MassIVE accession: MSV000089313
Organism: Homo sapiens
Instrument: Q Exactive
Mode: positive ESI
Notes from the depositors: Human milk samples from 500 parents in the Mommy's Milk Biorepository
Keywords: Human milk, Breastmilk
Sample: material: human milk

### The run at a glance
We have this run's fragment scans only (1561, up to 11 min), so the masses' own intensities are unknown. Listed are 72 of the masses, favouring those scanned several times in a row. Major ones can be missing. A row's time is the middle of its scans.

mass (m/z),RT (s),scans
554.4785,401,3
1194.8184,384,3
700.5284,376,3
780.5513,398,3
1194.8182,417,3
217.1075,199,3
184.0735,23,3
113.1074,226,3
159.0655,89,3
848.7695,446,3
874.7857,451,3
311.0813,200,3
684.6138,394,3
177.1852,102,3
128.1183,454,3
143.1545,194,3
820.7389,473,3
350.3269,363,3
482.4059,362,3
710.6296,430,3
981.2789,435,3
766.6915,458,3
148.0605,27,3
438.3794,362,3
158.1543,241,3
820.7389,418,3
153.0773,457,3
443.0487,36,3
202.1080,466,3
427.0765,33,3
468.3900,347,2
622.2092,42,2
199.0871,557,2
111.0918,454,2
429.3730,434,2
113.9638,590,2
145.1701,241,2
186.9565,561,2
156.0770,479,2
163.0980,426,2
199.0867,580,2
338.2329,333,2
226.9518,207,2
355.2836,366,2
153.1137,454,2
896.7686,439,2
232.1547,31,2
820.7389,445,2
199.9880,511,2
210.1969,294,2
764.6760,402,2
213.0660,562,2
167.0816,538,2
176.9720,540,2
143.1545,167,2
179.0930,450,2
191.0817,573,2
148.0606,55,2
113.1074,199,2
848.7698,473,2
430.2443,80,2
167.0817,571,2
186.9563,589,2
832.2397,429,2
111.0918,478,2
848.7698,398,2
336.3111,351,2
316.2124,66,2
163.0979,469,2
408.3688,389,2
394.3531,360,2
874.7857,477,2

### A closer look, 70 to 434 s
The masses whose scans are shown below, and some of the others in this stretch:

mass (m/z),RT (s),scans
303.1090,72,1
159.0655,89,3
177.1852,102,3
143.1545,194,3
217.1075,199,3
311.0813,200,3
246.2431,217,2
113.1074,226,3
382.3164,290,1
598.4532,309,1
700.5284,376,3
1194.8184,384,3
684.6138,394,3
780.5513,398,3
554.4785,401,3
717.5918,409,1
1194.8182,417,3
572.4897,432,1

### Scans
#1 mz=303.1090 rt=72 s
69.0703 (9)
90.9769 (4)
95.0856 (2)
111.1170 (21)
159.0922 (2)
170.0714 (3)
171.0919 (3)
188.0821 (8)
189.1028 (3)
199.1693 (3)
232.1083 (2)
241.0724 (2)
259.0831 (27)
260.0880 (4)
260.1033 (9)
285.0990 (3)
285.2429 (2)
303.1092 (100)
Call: Ion C14H15N4O4+, likely [M+H]+ of C14H14N4O4; structure open. (p = 0.94). Class: Pteridines and derivatives.
Annotated peaks:
69.0703 C5H9+
95.0856 C7H11+
159.0922 C10H11N2+
170.0714 C10H8N3+
171.0919 C11H11N2+
188.0821 C10H10N3O+
189.1028 C11H13N2O+
232.1083 C12H14N3O2+ (loss of C2HNO2)
241.0724 C12H9N4O2+ (loss of C2H6O2)
259.0831 C12H11N4O3+ (loss of C2H4O)
260.1033 C13H14N3O3+ (loss of HNCO)
285.0990 C14H13N4O3+ (loss of H2O)
303.1092 precursor

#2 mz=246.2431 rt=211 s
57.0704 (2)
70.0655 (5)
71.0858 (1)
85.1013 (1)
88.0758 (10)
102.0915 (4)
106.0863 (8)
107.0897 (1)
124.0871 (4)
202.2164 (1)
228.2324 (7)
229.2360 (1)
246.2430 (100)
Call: Ion formula C14H32NO2+; adduct and structure open. (p = 1.00).
Annotated peaks:
57.0704 C4H9+
71.0858 C5H11+
85.1013 C6H13+
202.2164 C12H28NO+ (loss of C2H4O)
228.2324 C14H30NO+ (loss of H2O)
246.2430 precursor

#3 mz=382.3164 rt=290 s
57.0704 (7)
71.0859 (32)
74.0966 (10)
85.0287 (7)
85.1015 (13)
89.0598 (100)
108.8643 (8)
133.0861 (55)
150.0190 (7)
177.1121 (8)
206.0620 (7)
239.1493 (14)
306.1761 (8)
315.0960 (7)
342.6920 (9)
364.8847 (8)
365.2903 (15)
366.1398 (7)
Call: Ion C19H44NO6+, likely [M+NH4]+ of C19H40O6; structure open. (p = 0.92). Class: Organooxygen compounds.
Candidates for C19H40O6 [M+NH4]+, with the chance of each:
3,6,9,12,15-Pentaoxatetracosan-1-ol, CCCCCCCCCOCCOCCOCCOCCOCCO (0.51)
CCC(C)CCCCCOCCOCCOCCOCCOCCO (0.05)
CC(C)CCCCCCOCCOCCOCCOCCOCCO (0.04)
CCCCCC(C)CCOCCOCCOCCOCCOCCO (0.04)
CCCCCCC(C)COCCOCCOCCOCCOCCO (0.03)
none of these (0.33)
Annotated peaks:
57.0704 C4H9+
71.0859 C5H11+
85.0287 C4H5O2+
85.1015 C6H13+
89.0598 C4H9O2+
133.0861 C6H13O3+
177.1121 C8H17O4+
239.1493 C10H23O6+
365.2903 C19H41O6+ (loss of NH3)

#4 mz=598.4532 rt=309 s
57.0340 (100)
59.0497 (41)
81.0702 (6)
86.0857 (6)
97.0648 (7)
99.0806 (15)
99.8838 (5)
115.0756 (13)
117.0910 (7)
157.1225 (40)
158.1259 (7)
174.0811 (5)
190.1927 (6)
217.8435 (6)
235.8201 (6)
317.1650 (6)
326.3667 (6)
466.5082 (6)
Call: Ion C30H64NO10+, likely [M+NH4]+ of C30H60O10; structure open. (p = 0.93). Class: Organooxygen compounds.
Candidates for C30H60O10 [M+NH4]+, with the chance of each:
C=CCOCC(C)OCC(C)OCC(C)OCC(C)OCC(C)OCC(C)OCC(C)OCC(C)OCC(C)O (in silico) (0.18)
C=CCOC(C)COC(C)COC(C)COC(C)COC(C)COC(C)COC(C)COC(C)COC(C)CO (in silico) (0.05)
none of these (0.77)
Annotated peaks:
57.0340 C3H5O+
59.0497 C3H7O+
81.0702 C6H9+
97.0648 C6H9O+
99.0806 C6H11O+
115.0756 C6H11O2+
117.0910 C6H13O2+
157.1225 C9H17O2+

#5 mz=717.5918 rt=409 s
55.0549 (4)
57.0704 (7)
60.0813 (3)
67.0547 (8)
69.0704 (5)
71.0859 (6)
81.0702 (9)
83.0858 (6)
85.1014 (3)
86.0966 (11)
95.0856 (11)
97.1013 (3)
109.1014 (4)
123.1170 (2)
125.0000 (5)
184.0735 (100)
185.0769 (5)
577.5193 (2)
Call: sphingomyelin; SM 35:1;O2; C40H81N2O6P; [M+H]+. Only the total of carbons and double bonds is known.
Annotated peaks:
57.0704 C4H9+
67.0547 C5H7+
69.0704 C5H9+
71.0859 C5H11+
81.0702 C6H9+
83.0858 C6H11+
86.0966 C5H12N+
95.0856 C7H11+
109.1014 C8H13+
125.0000 C2H6O4P+
184.0735 C5H15NO4P+

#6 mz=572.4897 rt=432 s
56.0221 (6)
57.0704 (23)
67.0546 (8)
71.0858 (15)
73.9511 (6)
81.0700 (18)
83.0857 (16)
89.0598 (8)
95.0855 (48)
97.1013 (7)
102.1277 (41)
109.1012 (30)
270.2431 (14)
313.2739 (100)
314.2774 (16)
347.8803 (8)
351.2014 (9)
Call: Ion formula C33H66NO6+; adduct and structure open. (p = 0.95). Class: Glycerolipids.
Annotated peaks:
57.0704 C4H9+
67.0546 C5H7+
71.0858 C5H11+
81.0700 C6H9+
83.0857 C6H11+
95.0855 C7H11+
97.1013 C7H13+
109.1012 C8H13+
270.2431 C16H32NO2+
313.2739 C19H37O3+

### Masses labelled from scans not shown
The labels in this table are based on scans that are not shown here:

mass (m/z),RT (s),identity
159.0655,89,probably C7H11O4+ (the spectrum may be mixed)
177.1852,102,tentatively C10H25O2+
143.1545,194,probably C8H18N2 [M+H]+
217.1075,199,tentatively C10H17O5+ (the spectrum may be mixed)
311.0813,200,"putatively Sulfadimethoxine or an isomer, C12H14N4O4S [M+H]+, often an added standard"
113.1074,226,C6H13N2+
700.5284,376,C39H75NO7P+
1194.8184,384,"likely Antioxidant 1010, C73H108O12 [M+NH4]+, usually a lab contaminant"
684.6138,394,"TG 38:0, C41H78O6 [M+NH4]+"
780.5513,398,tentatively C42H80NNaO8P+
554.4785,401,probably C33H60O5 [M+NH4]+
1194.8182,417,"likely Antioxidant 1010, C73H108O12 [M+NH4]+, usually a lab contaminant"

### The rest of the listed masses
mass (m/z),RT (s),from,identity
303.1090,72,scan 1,probably C14H14N4O4 [M+H]+
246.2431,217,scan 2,C14H32NO2+
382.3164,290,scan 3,probably C19H40O6 [M+NH4]+
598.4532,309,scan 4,probably C30H60O10 [M+NH4]+
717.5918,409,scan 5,"SM 35:1;O2, C40H81N2O6P [M+H]+"
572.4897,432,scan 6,C33H66NO6+